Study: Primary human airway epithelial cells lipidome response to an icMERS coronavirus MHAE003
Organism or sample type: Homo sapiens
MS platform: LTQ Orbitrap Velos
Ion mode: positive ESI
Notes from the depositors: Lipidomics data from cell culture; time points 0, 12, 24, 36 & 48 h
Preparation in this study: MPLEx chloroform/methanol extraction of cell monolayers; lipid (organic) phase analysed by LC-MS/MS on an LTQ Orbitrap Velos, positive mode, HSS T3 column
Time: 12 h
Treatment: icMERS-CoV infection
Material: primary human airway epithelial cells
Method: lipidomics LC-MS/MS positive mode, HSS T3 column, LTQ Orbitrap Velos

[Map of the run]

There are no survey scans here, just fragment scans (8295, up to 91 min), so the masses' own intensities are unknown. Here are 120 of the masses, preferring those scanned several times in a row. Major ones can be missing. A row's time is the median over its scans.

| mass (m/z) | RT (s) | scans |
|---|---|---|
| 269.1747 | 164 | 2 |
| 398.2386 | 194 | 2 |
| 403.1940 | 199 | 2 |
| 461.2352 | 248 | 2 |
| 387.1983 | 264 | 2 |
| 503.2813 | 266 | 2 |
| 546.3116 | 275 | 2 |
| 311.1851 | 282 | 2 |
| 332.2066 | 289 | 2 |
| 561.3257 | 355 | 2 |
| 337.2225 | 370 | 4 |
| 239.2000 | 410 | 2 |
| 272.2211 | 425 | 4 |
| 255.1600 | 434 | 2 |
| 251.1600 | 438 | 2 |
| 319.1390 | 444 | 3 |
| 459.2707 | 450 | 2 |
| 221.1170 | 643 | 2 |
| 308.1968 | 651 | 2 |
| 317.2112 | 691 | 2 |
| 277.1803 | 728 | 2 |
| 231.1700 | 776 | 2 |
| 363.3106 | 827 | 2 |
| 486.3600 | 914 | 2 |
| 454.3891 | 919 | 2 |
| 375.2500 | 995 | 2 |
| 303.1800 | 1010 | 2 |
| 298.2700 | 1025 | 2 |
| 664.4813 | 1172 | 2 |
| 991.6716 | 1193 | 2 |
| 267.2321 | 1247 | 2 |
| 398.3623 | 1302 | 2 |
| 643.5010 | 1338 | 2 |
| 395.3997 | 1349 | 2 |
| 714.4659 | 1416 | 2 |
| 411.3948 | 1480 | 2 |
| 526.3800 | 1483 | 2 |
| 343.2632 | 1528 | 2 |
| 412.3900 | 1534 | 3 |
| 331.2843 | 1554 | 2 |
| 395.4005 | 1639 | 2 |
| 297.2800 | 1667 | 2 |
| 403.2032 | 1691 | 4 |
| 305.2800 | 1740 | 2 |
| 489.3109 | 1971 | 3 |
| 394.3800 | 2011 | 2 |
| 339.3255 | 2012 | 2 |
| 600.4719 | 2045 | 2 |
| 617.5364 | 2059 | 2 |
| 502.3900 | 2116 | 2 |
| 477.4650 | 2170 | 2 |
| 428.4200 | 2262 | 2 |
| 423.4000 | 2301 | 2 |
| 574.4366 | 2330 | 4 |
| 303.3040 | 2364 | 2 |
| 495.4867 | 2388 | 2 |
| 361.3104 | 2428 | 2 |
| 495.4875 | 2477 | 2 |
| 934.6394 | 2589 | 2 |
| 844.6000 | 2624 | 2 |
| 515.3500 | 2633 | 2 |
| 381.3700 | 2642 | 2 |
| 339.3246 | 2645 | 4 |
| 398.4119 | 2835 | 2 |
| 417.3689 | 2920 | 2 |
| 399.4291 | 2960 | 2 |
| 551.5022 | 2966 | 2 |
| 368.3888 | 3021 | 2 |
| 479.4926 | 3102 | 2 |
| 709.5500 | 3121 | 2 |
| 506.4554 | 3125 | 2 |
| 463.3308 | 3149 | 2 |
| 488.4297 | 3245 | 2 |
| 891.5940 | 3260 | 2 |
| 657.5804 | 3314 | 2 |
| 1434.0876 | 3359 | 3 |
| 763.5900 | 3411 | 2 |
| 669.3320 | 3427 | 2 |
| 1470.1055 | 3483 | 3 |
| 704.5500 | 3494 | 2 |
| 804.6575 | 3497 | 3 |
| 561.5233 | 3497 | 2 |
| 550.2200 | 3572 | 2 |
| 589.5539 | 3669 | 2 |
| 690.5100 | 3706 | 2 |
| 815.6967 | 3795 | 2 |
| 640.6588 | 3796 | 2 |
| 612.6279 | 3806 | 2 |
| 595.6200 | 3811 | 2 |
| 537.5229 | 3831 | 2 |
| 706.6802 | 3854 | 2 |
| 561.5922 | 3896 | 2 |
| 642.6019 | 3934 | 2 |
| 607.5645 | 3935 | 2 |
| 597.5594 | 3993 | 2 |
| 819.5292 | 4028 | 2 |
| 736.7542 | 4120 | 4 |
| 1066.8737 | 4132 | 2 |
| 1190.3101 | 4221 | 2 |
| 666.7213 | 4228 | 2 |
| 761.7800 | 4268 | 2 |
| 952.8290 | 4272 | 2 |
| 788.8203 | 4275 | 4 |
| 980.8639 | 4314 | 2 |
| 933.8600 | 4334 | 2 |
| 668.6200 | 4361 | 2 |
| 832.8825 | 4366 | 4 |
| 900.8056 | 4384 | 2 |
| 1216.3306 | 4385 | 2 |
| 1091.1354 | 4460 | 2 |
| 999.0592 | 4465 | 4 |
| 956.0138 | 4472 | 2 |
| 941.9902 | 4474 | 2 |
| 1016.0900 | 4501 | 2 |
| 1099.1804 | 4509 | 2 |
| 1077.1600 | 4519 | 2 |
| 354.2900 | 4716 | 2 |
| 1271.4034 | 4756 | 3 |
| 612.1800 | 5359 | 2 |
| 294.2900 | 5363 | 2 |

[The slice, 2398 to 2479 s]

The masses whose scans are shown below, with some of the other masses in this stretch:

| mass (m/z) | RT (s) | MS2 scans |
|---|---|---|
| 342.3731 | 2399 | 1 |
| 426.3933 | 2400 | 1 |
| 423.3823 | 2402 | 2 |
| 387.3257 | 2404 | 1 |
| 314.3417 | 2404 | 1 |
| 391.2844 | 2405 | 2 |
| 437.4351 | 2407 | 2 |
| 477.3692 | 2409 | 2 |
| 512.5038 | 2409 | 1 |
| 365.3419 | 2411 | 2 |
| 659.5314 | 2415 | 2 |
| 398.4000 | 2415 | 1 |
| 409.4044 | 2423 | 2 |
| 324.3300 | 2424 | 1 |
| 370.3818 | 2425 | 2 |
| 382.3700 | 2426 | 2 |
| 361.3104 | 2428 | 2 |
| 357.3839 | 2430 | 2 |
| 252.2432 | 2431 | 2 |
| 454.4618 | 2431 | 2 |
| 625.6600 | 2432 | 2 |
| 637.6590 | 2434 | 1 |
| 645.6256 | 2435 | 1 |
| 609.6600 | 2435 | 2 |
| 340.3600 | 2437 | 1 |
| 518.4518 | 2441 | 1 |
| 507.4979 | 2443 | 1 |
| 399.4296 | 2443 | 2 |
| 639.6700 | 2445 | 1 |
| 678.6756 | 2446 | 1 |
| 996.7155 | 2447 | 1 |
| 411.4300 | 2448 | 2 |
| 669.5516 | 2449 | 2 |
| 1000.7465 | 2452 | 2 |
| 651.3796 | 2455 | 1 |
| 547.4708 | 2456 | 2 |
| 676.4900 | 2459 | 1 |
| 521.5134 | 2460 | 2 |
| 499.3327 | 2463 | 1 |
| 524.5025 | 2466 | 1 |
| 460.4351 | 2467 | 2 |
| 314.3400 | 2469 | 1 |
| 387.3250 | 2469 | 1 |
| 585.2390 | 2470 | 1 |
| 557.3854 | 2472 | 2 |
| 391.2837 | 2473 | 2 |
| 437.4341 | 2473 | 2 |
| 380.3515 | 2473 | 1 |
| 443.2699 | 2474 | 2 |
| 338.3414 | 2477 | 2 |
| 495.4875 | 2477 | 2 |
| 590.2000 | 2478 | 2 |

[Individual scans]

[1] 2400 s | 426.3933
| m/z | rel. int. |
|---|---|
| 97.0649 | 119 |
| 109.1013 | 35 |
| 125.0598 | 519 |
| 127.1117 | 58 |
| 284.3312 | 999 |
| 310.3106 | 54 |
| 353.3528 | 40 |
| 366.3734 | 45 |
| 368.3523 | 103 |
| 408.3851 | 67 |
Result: Likely formula C26H51NO3 ([M+H]+, ion C26H52NO3+).
Peaks: 97.0649: C6H9O+; 125.0598: C7H9O2+; 127.1117: C8H15O+; 284.3312: C19H42N+; 310.3106: C20H40NO+; 366.3734: C24H48NO+ loss of C2H4O2; 368.3523: C23H46NO2+ loss of C3H6O; 408.3851: C26H50NO2+ loss of H2O

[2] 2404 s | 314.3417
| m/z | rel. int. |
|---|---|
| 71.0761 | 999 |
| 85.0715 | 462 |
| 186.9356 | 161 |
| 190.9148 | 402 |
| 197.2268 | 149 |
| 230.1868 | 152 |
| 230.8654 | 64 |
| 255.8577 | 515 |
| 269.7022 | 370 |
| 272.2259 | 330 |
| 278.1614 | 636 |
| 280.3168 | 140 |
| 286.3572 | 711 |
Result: Ion formula probably C20H44NO+. This scan alone may not settle the call. Much of the strong signal is not assigned to this ion.

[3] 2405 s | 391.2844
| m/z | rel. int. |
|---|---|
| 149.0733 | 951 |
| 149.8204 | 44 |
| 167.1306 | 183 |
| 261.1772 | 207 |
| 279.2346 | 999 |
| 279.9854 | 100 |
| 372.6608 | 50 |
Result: Composition C24H39O4+; not identified further. This scan alone may not settle the call. Much of the strong signal is not assigned to this ion.

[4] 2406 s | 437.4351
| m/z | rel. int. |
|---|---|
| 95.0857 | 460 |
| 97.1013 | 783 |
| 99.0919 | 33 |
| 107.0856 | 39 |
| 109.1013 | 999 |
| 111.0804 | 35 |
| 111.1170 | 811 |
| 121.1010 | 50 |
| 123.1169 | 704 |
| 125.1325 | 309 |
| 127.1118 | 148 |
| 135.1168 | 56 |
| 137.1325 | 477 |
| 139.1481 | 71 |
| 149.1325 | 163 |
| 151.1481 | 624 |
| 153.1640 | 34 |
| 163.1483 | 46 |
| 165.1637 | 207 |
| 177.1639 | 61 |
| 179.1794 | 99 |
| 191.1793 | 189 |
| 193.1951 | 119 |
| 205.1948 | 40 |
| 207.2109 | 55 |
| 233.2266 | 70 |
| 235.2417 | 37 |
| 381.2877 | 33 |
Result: Likely formula C29H56O2 ([M+H]+, ion C29H57O2+).
Peaks: 95.0857: C7H11+; 97.1013: C7H13+; 109.1013: C8H13+; 111.1170: C8H15+; 121.1010: C9H13+; 123.1169: C9H15+; 125.1325: C9H17+; 127.1118: C8H15O+; 135.1168: C10H15+; 137.1325: C10H17+; 139.1481: C10H19+; 149.1325: C11H17+; 151.1481: C11H19+; 163.1483: C12H19+; 165.1637: C12H21+; 177.1639: C13H21+; 179.1794: C13H23+; 191.1793: C14H23+; 193.1951: C14H25+; 205.1948: C15H25+; 207.2109: C15H27+; 233.2266: C17H29+

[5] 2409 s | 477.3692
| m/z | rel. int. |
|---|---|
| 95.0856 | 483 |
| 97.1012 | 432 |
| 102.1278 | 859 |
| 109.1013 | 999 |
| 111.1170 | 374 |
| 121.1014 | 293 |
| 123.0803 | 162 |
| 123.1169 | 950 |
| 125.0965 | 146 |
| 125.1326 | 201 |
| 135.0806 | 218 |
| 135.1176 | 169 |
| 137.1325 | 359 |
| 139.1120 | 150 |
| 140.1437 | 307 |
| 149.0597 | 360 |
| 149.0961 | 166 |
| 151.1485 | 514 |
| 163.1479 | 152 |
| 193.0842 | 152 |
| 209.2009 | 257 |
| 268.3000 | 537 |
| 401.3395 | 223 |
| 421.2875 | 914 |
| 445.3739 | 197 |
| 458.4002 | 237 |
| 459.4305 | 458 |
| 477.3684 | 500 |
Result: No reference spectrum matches. Formula: undetermined. By mass alone: 163.1479 C12H19+, 151.1485 C11H19+, 140.1437 C9H18N+, 137.1325 C10H17+, 135.1176 C10H15+, 125.1326 C9H17+, 125.0965 C8H13O+, 123.1169 C9H15+, 121.1014 C9H13+, 111.1170 C8H15+, 109.1013 C8H13+, 102.1278 C6H16N+, 97.1012 C7H13+, 95.0856 C7H11+.

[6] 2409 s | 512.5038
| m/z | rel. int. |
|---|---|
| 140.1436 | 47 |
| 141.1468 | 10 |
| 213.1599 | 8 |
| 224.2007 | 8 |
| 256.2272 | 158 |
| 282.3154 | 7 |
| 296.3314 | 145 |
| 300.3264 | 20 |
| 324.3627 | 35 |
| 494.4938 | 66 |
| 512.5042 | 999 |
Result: Likely formula C32H65NO3 ([M+H]+, ion C32H66NO3+).
Peaks: 140.1436: C9H18N+; 224.2007: C14H26NO+; 256.2272: C15H30NO2+; 282.3154: C19H40N+; 296.3314: C20H42N+; 300.3264: C19H42NO+; 324.3627: C22H46N+; 494.4938: C32H64NO2+ loss of H2O; 512.5042: C32H66NO3+ precursor

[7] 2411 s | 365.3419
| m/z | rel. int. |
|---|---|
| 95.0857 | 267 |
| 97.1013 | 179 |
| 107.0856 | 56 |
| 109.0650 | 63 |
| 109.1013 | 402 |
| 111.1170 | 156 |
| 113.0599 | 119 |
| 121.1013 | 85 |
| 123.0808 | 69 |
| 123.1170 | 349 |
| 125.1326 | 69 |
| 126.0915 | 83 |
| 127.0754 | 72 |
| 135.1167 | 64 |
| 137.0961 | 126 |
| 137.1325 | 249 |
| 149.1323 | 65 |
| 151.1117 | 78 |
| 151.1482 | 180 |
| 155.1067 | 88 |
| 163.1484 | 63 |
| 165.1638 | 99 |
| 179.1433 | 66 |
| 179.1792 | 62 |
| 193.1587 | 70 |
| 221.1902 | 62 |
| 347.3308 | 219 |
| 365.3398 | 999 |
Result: Likely formula C24H44O2 ([M+H]+, ion C24H45O2+).
Peaks: 95.0857: C7H11+; 97.1013: C7H13+; 107.0856: C8H11+; 109.0650: C7H9O+; 109.1013: C8H13+; 111.1170: C8H15+; 113.0599: C6H9O2+; 121.1013: C9H13+; 123.0808: C8H11O+; 123.1170: C9H15+; 125.1326: C9H17+; 127.0754: C7H11O2+; 135.1167: C10H15+; 137.0961: C9H13O+; 137.1325: C10H17+; 149.1323: C11H17+; 151.1117: C10H15O+; 151.1482: C11H19+; 155.1067: C9H15O2+; 163.1484: C12H19+; 165.1638: C12H21+; 179.1433: C12H19O+; 179.1792: C13H23+; 193.1587: C13H21O+; 221.1902: C15H25O+; 347.3308: C24H43O+ loss of H2O; 365.3398: C24H45O2+ precursor

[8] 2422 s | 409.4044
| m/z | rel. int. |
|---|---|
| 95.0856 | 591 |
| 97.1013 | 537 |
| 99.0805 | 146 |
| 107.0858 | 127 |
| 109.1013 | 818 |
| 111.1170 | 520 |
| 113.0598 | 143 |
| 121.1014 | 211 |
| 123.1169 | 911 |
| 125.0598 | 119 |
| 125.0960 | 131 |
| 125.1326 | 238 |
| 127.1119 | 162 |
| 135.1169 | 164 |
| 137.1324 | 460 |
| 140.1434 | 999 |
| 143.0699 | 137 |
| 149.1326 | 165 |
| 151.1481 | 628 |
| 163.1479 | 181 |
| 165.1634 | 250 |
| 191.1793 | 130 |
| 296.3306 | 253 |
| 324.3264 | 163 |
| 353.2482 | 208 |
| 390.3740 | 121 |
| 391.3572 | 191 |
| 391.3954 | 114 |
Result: Likely formula C27H52O2 ([M+H]+, ion C27H53O2+).
Peaks: 95.0856: C7H11+; 97.1013: C7H13+; 99.0805: C6H11O+; 107.0858: C8H11+; 109.1013: C8H13+; 111.1170: C8H15+; 113.0598: C6H9O2+; 121.1014: C9H13+; 123.1169: C9H15+; 125.0960: C8H13O+; 125.1326: C9H17+; 127.1119: C8H15O+; 135.1169: C10H15+; 137.1324: C10H17+; 149.1326: C11H17+; 151.1481: C11H19+; 163.1479: C12H19+; 165.1634: C12H21+; 191.1793: C14H23+; 391.3954: C27H51O+ loss of H2O

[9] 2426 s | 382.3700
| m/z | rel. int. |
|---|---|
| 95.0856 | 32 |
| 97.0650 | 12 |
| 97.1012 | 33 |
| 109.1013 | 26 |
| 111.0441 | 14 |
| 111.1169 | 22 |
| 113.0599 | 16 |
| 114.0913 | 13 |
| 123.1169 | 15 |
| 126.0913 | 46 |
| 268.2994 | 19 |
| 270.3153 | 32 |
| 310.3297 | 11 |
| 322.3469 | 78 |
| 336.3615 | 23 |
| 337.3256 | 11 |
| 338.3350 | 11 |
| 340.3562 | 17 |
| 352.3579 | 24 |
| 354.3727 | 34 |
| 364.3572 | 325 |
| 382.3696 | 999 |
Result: Ion formula probably C24H48NO2+.
Peaks: 95.0856: C7H11+; 97.1012: C7H13+; 109.1013: C8H13+; 111.0441: C6H7O2+; 111.1169: C8H15+; 113.0599: C6H9O2+; 123.1169: C9H15+; 126.0913: C7H12NO+; 268.2994: C18H38N+; 270.3153: C18H40N+; 322.3469: C22H44N+ loss of C2H4O2; 336.3615: C23H46N+ loss of CH2O2; 340.3562: C22H46NO+ loss of C2H2O; 352.3579: C23H46NO+ loss of CH2O; 354.3727: C23H48NO+ loss of CO; 364.3572: C24H46NO+ loss of H2O; 382.3696: C24H48NO2+ precursor

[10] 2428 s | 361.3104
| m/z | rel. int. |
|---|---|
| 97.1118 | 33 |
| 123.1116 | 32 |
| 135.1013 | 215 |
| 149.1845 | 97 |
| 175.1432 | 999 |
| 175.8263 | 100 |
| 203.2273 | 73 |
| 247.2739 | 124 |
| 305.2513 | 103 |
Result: Ion formula probably C24H41O2+. This scan alone may not settle the call. Much of the strong signal is not assigned to this ion.

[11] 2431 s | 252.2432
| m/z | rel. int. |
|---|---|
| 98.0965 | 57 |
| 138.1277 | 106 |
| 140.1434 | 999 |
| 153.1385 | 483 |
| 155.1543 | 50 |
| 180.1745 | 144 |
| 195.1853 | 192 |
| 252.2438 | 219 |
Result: Likely formula C15H29N3 ([M+H]+, ion C15H30N3+).
Peaks: 98.0965: C6H12N+; 138.1277: C9H16N+; 140.1434: C9H18N+; 153.1385: C9H17N2+ loss of C6H13N; 155.1543: C9H19N2+ loss of C6H11N; 180.1745: C12H22N+ loss of C3H8N2; 195.1853: C12H23N2+ loss of C3H7N; 252.2438: C15H30N3+ precursor

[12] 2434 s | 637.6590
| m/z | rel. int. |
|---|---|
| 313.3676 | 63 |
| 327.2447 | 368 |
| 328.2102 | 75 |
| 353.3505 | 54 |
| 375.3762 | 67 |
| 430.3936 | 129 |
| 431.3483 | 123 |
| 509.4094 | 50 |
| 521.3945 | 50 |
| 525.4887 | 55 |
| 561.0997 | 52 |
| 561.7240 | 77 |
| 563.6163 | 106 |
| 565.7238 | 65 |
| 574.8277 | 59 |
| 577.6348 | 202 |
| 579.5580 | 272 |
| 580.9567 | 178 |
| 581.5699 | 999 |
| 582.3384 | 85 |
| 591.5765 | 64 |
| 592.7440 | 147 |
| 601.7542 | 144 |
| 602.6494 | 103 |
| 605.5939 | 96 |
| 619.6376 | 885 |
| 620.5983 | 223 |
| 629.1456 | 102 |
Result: Likely inorganic or metal-containing ion.

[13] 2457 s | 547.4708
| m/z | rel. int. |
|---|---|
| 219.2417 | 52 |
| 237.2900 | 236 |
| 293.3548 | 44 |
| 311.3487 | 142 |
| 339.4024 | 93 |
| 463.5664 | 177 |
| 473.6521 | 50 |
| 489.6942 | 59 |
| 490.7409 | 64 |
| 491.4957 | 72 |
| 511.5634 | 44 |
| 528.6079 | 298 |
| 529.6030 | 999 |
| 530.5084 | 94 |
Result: Composition C35H63O4+; not identified further. This scan alone may not settle the call. Much of the strong signal is not assigned to this ion.

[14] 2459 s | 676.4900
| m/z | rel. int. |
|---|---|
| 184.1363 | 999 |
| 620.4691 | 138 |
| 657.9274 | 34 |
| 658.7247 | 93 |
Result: Composition C36H71NO8P+; not identified further. This scan alone may not settle the call.

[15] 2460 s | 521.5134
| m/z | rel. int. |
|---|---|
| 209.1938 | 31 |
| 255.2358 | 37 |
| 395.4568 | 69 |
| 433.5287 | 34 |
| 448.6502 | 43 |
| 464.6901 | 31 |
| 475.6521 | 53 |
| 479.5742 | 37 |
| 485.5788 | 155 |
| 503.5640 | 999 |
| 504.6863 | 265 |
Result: Likely inorganic or metal-containing ion.

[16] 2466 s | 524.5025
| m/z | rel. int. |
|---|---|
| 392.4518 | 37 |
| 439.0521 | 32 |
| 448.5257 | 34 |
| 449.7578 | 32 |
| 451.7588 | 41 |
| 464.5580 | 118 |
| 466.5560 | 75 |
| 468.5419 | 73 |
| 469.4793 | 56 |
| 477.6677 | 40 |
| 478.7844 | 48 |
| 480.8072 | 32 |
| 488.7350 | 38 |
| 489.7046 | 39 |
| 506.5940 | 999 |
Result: Ion formula probably C33H66NO3+. This scan alone may not settle the call.

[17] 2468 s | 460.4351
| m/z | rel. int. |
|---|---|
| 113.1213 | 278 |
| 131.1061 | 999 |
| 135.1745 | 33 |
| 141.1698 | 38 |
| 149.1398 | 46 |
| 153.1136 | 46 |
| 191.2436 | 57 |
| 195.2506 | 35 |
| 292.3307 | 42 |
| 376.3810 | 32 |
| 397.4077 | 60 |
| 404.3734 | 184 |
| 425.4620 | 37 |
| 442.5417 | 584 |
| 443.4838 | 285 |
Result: A weak lead: MG 24:0, C27H54O4, [M+NH4]+.
Peaks: 131.1061: C7H15O2+; 404.3734: C23H50NO4+ loss of C4H8

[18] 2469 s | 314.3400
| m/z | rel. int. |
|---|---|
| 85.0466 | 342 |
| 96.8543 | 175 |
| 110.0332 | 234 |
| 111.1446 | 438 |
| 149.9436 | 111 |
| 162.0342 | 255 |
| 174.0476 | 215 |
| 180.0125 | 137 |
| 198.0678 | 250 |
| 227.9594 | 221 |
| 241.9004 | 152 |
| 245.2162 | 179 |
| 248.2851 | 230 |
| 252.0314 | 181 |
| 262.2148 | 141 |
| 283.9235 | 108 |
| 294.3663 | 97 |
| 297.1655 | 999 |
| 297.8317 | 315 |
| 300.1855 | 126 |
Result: Ion formula probably C20H44NO+. This scan alone may not settle the call. Much of the strong signal is not assigned to this ion.

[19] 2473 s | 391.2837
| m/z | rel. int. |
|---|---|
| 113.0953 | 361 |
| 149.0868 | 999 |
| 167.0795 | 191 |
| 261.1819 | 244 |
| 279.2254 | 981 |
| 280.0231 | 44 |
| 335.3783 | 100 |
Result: Ion formula probably C24H39O4+. Much of the strong signal is not assigned to this ion.

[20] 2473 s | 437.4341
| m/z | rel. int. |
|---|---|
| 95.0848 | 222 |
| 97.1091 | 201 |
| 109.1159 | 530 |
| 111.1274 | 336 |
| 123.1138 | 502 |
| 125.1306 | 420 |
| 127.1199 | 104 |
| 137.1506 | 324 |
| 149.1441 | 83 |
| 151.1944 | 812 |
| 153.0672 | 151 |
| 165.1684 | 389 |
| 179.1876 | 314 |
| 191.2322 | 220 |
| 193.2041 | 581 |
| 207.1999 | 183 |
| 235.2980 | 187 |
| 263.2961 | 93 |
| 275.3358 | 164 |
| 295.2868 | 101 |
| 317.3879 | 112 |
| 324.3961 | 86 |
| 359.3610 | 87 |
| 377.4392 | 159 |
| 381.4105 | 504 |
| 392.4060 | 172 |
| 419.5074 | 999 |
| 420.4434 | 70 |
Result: Composition C29H57O2+; not identified further. This scan alone may not settle the call. Much of the strong signal is not assigned to this ion.

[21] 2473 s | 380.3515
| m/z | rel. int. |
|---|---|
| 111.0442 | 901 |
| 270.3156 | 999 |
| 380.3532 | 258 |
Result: Likely formula C24H45NO2 ([M+H]+, ion C24H46NO2+).
Candidates for C24H45NO2 [M+H]+, with the chance of each: CCCCCCCCCCCCCCCCCCNCc1ccc(CO)o1 (in silico) (0.23); other (0.77)
Peaks: 111.0442: C6H7O2+; 270.3156: C18H40N+; 380.3532: C24H46NO2+ precursor

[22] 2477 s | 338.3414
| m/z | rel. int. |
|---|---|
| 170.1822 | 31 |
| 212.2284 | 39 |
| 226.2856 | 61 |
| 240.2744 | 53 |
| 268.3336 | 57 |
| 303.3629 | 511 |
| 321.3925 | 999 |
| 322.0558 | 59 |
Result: Composition C22H44NO+; not identified further. This scan alone may not settle the call. Much of the strong signal is not assigned to this ion.

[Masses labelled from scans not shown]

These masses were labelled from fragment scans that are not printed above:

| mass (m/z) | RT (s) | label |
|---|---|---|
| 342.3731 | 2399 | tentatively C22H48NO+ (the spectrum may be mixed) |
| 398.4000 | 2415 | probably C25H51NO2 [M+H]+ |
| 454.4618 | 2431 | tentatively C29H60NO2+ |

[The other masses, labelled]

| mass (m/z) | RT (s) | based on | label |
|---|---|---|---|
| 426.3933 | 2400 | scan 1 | probably C26H51NO3 [M+H]+ |
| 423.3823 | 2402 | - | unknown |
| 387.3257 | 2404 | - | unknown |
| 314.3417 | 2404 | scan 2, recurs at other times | tentatively C20H44NO+ (the spectrum may be mixed) (perhaps background, or a peak's tail) |
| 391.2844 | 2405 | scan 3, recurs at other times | probably C24H39O4+ (the spectrum may be mixed) (perhaps background, or a peak's tail) |
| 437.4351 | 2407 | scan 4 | probably C29H56O2 [M+H]+ |
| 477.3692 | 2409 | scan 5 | unknown |
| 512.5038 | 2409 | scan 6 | probably C32H65NO3 [M+H]+ |
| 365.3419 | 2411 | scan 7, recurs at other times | probably C24H44O2 [M+H]+ (perhaps background, or a peak's tail) |
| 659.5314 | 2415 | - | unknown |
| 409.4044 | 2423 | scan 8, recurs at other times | probably C27H52O2 [M+H]+ (perhaps background, or a peak's tail) |
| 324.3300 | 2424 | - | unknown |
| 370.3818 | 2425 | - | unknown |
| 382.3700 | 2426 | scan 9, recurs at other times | tentatively C24H48NO2+ (perhaps background, or a peak's tail) |
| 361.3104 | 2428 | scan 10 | tentatively C24H41O2+ (the spectrum may be mixed) |
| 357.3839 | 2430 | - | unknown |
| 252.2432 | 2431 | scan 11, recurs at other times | probably C15H29N3 [M+H]+ (perhaps background, or a peak's tail) |
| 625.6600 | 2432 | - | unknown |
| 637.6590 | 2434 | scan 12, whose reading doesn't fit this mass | unknown |
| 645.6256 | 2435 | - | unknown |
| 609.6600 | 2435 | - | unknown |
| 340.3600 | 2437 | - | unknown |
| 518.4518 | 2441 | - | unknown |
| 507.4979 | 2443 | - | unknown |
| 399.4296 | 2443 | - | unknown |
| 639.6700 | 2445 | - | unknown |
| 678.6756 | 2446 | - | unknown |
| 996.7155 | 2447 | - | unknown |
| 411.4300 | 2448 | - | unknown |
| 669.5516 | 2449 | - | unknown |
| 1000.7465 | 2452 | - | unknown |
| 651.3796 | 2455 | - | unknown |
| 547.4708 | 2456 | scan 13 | probably C35H63O4+ (the spectrum may be mixed) |
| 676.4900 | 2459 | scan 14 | probably C36H71NO8P+ |
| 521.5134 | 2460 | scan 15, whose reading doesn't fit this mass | unknown |
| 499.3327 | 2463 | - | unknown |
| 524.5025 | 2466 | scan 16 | tentatively C33H66NO3+ |
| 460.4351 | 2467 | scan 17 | tentatively MG 24:0, C27H54O4 [M+NH4]+ |
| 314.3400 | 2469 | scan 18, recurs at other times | tentatively C20H44NO+ (the spectrum may be mixed) (perhaps background, or a peak's tail) |
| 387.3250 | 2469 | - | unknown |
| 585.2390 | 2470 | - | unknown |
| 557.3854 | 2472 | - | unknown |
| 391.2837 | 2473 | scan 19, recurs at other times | tentatively C24H39O4+ (the spectrum may be mixed) (perhaps background, or a peak's tail) |
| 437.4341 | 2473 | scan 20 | probably C29H57O2+ (the spectrum may be mixed) |
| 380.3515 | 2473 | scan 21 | probably C24H45NO2 [M+H]+ |
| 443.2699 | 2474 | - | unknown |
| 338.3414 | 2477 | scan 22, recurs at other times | probably C22H44NO+ (the spectrum may be mixed) (perhaps background, or a peak's tail) |
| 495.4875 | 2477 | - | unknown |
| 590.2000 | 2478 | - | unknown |